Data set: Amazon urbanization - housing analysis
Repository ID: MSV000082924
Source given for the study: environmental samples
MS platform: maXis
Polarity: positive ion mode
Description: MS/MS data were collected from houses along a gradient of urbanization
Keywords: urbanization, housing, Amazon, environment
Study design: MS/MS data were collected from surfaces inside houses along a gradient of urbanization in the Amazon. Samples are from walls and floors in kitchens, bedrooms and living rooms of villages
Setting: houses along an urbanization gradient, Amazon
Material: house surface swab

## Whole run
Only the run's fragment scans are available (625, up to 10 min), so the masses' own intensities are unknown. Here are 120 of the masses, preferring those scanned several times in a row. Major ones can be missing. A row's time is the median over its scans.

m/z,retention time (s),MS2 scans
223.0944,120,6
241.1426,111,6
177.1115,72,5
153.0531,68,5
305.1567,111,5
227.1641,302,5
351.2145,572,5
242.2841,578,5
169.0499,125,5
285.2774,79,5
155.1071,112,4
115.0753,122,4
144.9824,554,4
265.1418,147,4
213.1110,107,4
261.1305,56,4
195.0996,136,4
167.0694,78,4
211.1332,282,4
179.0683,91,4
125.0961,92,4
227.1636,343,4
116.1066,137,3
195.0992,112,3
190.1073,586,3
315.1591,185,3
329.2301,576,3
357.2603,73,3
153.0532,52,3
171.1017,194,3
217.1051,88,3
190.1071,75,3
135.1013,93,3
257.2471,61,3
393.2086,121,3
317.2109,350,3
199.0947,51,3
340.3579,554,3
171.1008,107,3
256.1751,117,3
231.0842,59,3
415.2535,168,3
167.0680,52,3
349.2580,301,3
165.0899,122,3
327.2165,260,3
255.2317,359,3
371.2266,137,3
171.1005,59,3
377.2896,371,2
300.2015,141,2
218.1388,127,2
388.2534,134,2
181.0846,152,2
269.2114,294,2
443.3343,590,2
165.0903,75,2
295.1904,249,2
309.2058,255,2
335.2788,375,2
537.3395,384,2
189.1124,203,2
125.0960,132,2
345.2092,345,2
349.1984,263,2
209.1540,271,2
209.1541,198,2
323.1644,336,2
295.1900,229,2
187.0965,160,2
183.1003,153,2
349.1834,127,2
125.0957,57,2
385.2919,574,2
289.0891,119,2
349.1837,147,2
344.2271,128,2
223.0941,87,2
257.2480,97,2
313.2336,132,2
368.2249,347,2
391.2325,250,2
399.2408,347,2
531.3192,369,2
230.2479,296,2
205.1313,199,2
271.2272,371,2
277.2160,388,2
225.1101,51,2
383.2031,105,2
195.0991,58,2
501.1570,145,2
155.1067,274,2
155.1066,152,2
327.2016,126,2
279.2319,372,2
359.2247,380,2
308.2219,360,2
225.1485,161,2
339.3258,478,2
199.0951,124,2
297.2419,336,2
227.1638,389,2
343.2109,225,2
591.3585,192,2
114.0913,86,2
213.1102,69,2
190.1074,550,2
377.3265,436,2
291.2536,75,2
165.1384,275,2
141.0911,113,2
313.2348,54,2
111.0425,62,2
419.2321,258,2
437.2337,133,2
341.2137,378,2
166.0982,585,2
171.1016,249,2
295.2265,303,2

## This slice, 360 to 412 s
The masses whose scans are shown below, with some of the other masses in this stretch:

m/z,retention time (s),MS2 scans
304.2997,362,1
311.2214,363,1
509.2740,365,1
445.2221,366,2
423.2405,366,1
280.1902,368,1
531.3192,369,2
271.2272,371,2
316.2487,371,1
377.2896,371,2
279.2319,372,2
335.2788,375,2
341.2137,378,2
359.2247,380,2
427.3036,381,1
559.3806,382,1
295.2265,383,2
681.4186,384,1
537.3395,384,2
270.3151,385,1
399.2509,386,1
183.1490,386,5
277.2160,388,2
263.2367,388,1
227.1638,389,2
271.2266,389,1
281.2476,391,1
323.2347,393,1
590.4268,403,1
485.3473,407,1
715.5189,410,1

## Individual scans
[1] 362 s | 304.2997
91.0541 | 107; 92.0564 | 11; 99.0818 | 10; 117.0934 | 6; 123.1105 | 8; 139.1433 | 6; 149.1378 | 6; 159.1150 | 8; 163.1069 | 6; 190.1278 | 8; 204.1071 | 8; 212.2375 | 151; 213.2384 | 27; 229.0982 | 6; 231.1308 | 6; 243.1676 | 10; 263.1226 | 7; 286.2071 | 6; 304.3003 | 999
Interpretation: [M]+ of C21H38N; a weak lead is Benzododecinium, CCCCCCCCCCCC[N+](C)(C)Cc1ccccc1 or something close to it. A better scan would help confirm this.
Peaks:
  91.0541 = C7H7+
  212.2375 = C14H30N+ (C7H8 lost)
  304.3003 = precursor

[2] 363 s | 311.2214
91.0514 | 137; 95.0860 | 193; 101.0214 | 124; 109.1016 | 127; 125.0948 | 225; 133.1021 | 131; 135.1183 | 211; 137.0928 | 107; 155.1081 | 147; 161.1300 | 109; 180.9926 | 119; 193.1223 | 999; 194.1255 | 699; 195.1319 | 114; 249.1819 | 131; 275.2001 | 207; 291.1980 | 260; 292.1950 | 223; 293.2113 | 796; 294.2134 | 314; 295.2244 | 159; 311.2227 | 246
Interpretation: Ion formula probably C18H31O4+.

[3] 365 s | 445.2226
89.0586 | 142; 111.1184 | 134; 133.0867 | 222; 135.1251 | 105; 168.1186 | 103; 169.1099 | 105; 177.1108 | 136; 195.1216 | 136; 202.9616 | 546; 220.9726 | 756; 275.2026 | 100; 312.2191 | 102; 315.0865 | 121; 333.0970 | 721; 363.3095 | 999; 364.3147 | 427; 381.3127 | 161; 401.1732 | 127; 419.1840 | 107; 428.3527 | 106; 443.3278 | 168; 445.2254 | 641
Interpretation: Composition C20H38NaO7S+; not identified further. Another ion of the same compound would help confirm this.
Peaks:
  89.0586 = C4H9O2+
  133.0867 = C6H13O3+
  177.1108 = C8H17O4+
  202.9616 = C4H4NaO6S+
  220.9726 = C4H6NaO7S+
  275.2026 = C15H31O2S+
  315.0865 = C12H20NaO6S+
  333.0970 = C12H22NaO7S+
  445.2254 = precursor

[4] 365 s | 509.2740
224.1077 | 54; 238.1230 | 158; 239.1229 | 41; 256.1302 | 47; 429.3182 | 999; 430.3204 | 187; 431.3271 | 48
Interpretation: C22H46NaO9S+; most likely C22H46O9S as [M+Na]+. No structure assigned.
Peaks:
  429.3182 = C22H46NaO6+ (SO3 lost)
Chance of each structure for C22H46O9S [M+Na]+:
  C12-alkyl-5-ethoxy-sulfate, CCCCCCCCCCCCOCCOCCOCCOCCOCCOS(=O)(=O)O (43%)
  not listed (57%)

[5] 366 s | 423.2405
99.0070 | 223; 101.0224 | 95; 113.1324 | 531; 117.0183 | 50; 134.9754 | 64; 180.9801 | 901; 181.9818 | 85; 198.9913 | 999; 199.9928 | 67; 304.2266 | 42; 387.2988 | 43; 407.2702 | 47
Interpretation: Tentatively Docusate, CCCCC(CC)COC(=O)CC(C(=O)OCC(CC)CCCC)S(=O)(=O)O (C20H38O7S, [M+H]+).
Peaks:
  99.0070 = C4H3O3+
  101.0224 = C4H5O3+
  113.1324 = C8H17+
  117.0183 = C4H5O4+
  134.9754 = C3H3O4S+
  180.9801 = C4H5O6S+
  198.9913 = C4H7O7S+
Chance of each structure for C20H38O7S [M+H]+:
  Docusate, CCCCC(CC)COC(=O)CC(C(=O)OCC(CC)CCCC)S(=O)(=O)O (62%)
  CC(COC(=O)CC(C(=O)OCC(C)CC(C)(C)C)S(=O)(=O)O)CC(C)(C)C (4%)
  CC(C)CCCC(C)OC(=O)CC(C(=O)OC(C)CCCC(C)C)S(=O)(=O)O (4%)
  1,4-dioctoxy-1,4-dioxobutane-2-sulfonic acid, CCCCCCCCOC(=O)CC(C(=O)OCCCCCCCC)S(=O)(=O)O (3%)
  1,4-di(octan-3-yloxy)-1,4-dioxobutane-2-sulfonic acid, CCCCCC(CC)OC(=O)CC(C(=O)OC(CC)CCCCC)S(=O)(=O)O (3%)
  not listed (24%)

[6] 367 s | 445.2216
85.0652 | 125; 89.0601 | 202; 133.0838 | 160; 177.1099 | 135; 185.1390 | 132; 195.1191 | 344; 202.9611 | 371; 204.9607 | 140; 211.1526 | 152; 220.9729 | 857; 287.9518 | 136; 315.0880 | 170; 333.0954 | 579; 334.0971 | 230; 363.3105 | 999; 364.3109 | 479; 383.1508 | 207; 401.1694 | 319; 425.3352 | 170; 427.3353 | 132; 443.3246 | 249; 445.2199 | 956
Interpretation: Elutes with scan 5, and together they fit one molecule, C20H38O7S, as [M+H]+ there and [M+Na]+ here. That would make the ion C20H38NaO7S+.

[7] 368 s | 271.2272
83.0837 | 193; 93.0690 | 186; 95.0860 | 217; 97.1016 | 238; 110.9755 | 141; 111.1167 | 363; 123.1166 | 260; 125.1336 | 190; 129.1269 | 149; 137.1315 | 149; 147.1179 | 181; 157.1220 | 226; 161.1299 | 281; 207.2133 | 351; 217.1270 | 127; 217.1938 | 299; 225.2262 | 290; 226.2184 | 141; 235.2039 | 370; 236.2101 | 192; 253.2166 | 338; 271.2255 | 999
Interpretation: Ion formula probably C16H31O3+.

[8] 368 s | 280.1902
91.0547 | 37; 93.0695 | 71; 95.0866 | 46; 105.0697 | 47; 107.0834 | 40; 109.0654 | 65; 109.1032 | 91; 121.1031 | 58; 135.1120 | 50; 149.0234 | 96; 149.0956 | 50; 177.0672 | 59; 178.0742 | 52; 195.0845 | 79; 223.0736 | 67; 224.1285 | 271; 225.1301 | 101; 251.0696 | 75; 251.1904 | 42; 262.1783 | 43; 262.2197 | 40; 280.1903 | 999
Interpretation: Ion formula probably C16H26NO3+.

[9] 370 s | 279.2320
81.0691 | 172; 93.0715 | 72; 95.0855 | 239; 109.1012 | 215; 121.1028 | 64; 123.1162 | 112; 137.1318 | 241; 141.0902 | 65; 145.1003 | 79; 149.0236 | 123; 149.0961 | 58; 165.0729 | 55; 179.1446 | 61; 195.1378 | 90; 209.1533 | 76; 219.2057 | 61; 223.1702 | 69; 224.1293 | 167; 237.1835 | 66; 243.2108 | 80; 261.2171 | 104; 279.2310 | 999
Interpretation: Composition C18H31O2+; not identified further. Likely class: Fatty Acyls.
Peaks:
  81.0691 = C6H9+
  95.0855 = C7H11+
  109.1012 = C8H13+
  123.1162 = C9H15+
  137.1318 = C10H17+
  141.0902 = C8H13O2+
  145.1003 = C11H13+
  149.0961 = C10H13O+
  195.1378 = C12H19O2+ (C6H12 lost)
  209.1533 = C13H21O2+ (C5H10 lost)
  223.1702 = C14H23O2+ (C4H8 lost)
  237.1835 = C15H25O2+ (C3H6 lost)
  243.2108 = C18H27+ (2 H2O lost)
  279.2310 = precursor

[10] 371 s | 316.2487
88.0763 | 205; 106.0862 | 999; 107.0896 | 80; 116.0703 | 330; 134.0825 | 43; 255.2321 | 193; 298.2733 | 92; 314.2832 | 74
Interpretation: Composition C17H34NO4+; not identified further.
Peaks:
  88.0763 = C4H10NO+
  106.0862 = C4H12NO2+
  116.0703 = C5H10NO2+
  255.2321 = C16H31O2+ (CH3NO2 lost)

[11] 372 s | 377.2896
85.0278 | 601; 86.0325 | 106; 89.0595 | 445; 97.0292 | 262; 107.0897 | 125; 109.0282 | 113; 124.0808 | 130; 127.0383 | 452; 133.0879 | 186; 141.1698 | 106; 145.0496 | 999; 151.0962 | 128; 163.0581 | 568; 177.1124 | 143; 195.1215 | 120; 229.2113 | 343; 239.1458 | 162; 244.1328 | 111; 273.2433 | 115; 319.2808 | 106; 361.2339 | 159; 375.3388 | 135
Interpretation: Ion formula probably C20H41O6+.
Peaks:
  85.0278 = C4H5O2+
  89.0595 = C4H9O2+
  97.0292 = C5H5O2+
  109.0282 = C6H5O2+
  127.0383 = C6H7O3+
  145.0496 = C6H9O4+
  151.0962 = C6H15O4+
  177.1124 = C8H17O4+
  195.1215 = C8H19O5+
  273.2433 = C16H33O3+
Chance of each structure for C20H40O6 [M+H]+:
  2-(hydroxymethyl)-6-tetradecoxyoxane-3,4,5-triol, CCCCCCCCCCCCCCOC1OC(CO)C(O)C(O)C1O (38%)
  2-(hydroxymethyl)-6-tetradecan-2-yloxyoxane-3,4,5-triol, CCCCCCCCCCCCC(C)OC1OC(CO)C(O)C(O)C1O (5%)
  not listed (57%)

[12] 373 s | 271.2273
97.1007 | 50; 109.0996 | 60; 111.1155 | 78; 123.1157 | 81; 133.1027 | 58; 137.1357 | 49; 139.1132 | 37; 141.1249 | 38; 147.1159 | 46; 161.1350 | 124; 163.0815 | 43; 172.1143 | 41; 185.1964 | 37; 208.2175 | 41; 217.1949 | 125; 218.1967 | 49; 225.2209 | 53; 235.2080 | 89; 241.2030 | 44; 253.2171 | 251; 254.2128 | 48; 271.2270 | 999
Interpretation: Ion formula probably C16H31O3+.

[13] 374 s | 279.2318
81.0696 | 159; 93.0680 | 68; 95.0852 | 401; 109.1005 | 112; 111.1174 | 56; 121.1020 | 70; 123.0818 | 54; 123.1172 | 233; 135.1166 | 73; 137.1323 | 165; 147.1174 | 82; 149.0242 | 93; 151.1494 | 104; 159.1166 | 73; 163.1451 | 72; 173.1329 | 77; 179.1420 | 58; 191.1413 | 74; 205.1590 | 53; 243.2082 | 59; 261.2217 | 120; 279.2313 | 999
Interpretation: Composition C18H31O2+; not identified further. Likely class: Fatty Acyls.
Peaks:
  81.0696 = C6H9+
  95.0852 = C7H11+
  109.1005 = C8H13+
  111.1174 = C8H15+
  121.1020 = C9H13+
  123.1172 = C9H15+
  135.1166 = C10H15+
  137.1323 = C10H17+
  147.1174 = C11H15+
  179.1420 = C12H19O+
  205.1590 = C14H21O+ (C4H10O lost)
  261.2217 = C18H29O+ (H2O lost)
  279.2313 = precursor

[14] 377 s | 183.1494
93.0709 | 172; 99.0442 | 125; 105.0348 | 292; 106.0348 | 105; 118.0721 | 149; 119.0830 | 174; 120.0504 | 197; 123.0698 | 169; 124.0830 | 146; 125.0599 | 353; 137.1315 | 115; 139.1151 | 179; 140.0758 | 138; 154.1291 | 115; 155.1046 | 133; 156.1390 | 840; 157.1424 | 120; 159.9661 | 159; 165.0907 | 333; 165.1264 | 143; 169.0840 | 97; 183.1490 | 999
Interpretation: Ion formula probably C10H19N2O+. This spectrum alone may not be enough to confirm it.

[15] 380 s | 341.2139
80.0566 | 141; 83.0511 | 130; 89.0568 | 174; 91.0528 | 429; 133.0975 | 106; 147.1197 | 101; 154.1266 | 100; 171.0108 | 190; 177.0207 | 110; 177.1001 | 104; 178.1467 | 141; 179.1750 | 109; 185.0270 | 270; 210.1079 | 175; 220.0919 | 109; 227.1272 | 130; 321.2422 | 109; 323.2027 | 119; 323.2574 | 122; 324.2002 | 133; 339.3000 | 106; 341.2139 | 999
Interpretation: Ion formula probably C19H33O3S+.

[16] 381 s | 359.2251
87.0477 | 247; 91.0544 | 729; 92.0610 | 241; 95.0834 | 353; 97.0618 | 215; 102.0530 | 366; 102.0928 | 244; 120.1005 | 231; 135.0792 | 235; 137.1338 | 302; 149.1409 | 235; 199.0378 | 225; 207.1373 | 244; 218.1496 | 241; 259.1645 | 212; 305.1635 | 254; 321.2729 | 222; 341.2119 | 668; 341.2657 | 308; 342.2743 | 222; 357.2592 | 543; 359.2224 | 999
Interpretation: Ion formula probably C22H31O4+. Much of the strong signal is not assigned to this ion.

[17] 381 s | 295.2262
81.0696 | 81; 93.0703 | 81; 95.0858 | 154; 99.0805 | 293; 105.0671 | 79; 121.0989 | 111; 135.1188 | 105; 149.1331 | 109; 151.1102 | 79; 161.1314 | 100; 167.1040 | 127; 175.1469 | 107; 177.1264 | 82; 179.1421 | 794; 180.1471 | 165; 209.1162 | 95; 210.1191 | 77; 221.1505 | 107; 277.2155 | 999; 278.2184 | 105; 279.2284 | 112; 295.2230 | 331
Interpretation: A weak lead: FA 18:3;O, C18H30O3, [M+H]+.
Peaks:
  81.0696 = C6H9+
  93.0703 = C7H9+
  95.0858 = C7H11+
  99.0805 = C6H11O+
  149.1331 = C11H17+
  161.1314 = C12H17+
  175.1469 = C13H19+
  177.1264 = C12H17O+
  179.1421 = C12H19O+
  209.1162 = C12H17O3+ (C6H14 lost)
  277.2155 = C18H29O2+ (H2O lost)

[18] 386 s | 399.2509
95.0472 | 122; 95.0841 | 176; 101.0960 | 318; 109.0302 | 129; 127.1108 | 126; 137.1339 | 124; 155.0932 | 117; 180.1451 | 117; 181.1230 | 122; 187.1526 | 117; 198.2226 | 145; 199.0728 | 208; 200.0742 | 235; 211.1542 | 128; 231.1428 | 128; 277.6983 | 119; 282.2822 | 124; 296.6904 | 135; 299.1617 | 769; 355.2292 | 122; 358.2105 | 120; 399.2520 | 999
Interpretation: Tentatively Tri(butoxyethyl)phosphate, CCCCOCCOP(=O)(OCCOCCCC)OCCOCCCC (C18H39O7P, [M+H]+).

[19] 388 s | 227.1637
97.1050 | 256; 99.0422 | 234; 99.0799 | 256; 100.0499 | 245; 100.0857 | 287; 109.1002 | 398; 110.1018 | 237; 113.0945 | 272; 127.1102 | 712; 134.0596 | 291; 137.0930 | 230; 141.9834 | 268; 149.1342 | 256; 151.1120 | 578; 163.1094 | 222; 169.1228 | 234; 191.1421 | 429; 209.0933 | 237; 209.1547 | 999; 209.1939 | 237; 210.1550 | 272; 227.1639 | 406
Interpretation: Composition C13H23O3+; not identified further. Much of the strong signal is not assigned to this ion.

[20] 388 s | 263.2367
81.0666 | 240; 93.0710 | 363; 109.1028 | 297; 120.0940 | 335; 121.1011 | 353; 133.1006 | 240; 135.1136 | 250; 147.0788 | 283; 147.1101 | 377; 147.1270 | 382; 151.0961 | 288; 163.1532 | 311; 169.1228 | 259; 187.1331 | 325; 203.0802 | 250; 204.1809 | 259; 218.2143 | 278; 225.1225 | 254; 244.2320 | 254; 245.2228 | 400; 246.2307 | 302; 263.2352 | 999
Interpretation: Ion formula probably C18H31O+. Much of the strong signal is not assigned to this ion.

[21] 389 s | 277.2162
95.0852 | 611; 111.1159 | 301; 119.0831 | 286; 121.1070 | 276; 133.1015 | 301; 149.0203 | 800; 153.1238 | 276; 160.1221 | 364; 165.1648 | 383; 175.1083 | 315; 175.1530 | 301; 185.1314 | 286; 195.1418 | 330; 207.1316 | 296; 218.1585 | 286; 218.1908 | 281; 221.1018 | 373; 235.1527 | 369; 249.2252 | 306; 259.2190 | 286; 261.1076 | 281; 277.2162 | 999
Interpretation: Ion formula probably C18H29O2+. A better scan would help confirm this. Much of the strong signal is not assigned to this ion.

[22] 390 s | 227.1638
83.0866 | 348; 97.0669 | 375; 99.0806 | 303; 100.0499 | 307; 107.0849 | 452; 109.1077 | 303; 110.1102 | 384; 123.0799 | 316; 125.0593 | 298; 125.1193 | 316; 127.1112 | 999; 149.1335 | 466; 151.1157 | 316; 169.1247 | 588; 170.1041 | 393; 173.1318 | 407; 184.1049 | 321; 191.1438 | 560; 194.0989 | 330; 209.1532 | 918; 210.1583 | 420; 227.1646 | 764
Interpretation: Ion formula probably C13H23O3+.

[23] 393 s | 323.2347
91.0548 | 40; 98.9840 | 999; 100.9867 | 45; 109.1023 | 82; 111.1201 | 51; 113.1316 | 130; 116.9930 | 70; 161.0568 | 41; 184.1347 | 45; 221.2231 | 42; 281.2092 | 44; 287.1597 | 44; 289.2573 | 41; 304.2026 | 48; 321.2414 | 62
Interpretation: C16H36O4P+; most likely C16H35O4P as [M+H]+. No structure assigned.
Peaks:
  91.0548 = C7H7+
  98.9840 = H4O4P+
  109.1023 = C8H13+
  113.1316 = C8H17+
Chance of each structure for C16H35O4P [M+H]+:
  Bis(2-ethylhexyl) phosphate, CCCCC(CC)COP(=O)(O)OCC(CC)CCCC (24%)
  not listed (76%)

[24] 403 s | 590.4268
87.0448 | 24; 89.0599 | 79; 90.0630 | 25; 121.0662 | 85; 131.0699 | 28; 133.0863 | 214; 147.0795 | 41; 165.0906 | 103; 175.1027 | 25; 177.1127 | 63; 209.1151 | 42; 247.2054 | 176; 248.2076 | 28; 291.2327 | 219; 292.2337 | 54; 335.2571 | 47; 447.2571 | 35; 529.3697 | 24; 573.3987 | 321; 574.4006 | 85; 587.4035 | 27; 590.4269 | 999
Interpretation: C31H60NO9+; most likely C31H56O9 as [M+NH4]+. No structure assigned.
Peaks:
  87.0448 = C4H7O2+
  131.0699 = C6H11O3+
  147.0795 = C10H11O+
  165.0906 = C10H13O2+
  247.2054 = C17H27O+
  291.2327 = C19H31O2+
  447.2571 = C22H39O9+
  529.3697 = C29H53O8+ (C2H7NO lost)
  573.3987 = C31H57O9+ (NH3 lost)
  590.4269 = precursor
Chance of each structure for C31H56O9 [M+NH4]+:
  CCCCCCC(C)(C)c1ccc(OCCOCCOCCOCCOCCOCCOCCOCCO)cc1 (19%)
  CCCCCCCCCc1ccc(OCCOCCOCCOCCOCCOCCOCCOCCO)cc1 (18%)
  not listed (63%)

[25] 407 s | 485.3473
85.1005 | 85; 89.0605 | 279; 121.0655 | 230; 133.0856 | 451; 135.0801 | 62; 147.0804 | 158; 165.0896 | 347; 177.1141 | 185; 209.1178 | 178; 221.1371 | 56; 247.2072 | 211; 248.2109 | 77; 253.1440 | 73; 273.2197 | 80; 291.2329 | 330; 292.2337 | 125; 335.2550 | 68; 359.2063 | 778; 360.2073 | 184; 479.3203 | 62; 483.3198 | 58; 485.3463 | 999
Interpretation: C27H49O7+; most likely C27H48O7 as [M+H]+. No structure assigned.
Peaks:
  85.1005 = C6H13+
  121.0655 = C8H9O+
  135.0801 = C9H11O+
  147.0804 = C10H11O+
  165.0896 = C10H13O2+
  209.1178 = C12H17O3+
  247.2072 = C17H27O+
  253.1440 = C14H21O4+
  291.2329 = C19H31O2+
  359.2063 = C18H31O7+
  485.3463 = precursor
Chance of each structure for C27H48O7 [M+H]+:
  CCCCCCC(C)(C)c1ccc(OCCOCCOCCOCCOCCOCCO)cc1 (26%)
  CCCCCCCCCc1ccc(OCCOCCOCCOCCOCCOCCO)cc1 (5%)
  not listed (69%)

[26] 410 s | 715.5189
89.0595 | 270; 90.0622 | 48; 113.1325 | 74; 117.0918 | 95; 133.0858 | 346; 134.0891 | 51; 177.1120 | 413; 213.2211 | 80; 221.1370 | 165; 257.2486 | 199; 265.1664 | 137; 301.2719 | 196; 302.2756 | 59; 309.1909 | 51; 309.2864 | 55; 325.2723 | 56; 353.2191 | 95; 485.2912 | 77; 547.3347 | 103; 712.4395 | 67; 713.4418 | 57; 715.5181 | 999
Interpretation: C36H75O13+; most likely C36H74O13 as [M+H]+. No structure assigned. Likely class: Organooxygen compounds.
Peaks:
  89.0595 = C4H9O2+
  113.1325 = C8H17+
  117.0918 = C6H13O2+
  133.0858 = C6H13O3+
  177.1120 = C8H17O4+
  213.2211 = C14H29O+
  221.1370 = C10H21O5+
  257.2486 = C16H33O2+
  265.1664 = C12H25O6+
  301.2719 = C18H37O3+
  309.1909 = C14H29O7+
  325.2723 = C20H37O3+
  353.2191 = C16H33O8+
  547.3347 = C24H51O13+
  715.5181 = precursor

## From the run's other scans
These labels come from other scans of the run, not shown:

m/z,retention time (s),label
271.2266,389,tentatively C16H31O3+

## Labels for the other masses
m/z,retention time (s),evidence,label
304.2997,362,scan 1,"tentatively Benzododecinium or an isomer, C21H38N [M]+, usually a lab contaminant"
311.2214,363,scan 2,tentatively C18H31O4+
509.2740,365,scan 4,probably C22H46O9S [M+Na]+
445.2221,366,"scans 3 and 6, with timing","probably [M+Na]+ of the molecule that gives 423.2405 (tentatively Docusate), usually a lab contaminant"
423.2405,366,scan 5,"tentatively Docusate, C20H38O7S [M+H]+, usually a lab contaminant"
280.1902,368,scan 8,tentatively C16H26NO3+
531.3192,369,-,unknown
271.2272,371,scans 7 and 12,tentatively C16H31O3+
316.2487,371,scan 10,C17H34NO4+
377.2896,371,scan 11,tentatively C20H41O6+
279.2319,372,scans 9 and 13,C18H31O2+
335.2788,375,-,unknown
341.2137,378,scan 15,tentatively C19H33O3S+
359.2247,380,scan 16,tentatively C22H31O4+ (the spectrum may be mixed)
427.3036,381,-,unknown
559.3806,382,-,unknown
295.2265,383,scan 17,"tentatively FA 18:3;O, C18H30O3 [M+H]+"
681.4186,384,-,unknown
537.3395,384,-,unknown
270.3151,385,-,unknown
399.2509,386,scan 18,"tentatively Tri(butoxyethyl)phosphate, C18H39O7P [M+H]+, usually a lab contaminant"
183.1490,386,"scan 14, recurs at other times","tentatively C10H19N2O+ (perhaps background, or a peak's tail)"
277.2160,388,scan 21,tentatively C18H29O2+ (the spectrum may be mixed)
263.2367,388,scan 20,tentatively C18H31O+ (the spectrum may be mixed)
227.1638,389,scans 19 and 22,probably C13H23O3+ (the spectrum may be mixed)
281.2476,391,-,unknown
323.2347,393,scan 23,probably C16H35O4P [M+H]+
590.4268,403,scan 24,probably C31H56O9 [M+NH4]+
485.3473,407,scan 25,probably C27H48O7 [M+H]+
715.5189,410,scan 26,probably C36H74O13 [M+H]+

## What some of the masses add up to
- At 366 s, 2 masses probably come from one molecule, tentatively Docusate (C20H38O7S), usually a lab contaminant: 423.2405 [M+H]+ and 445.2221 [M+Na]+.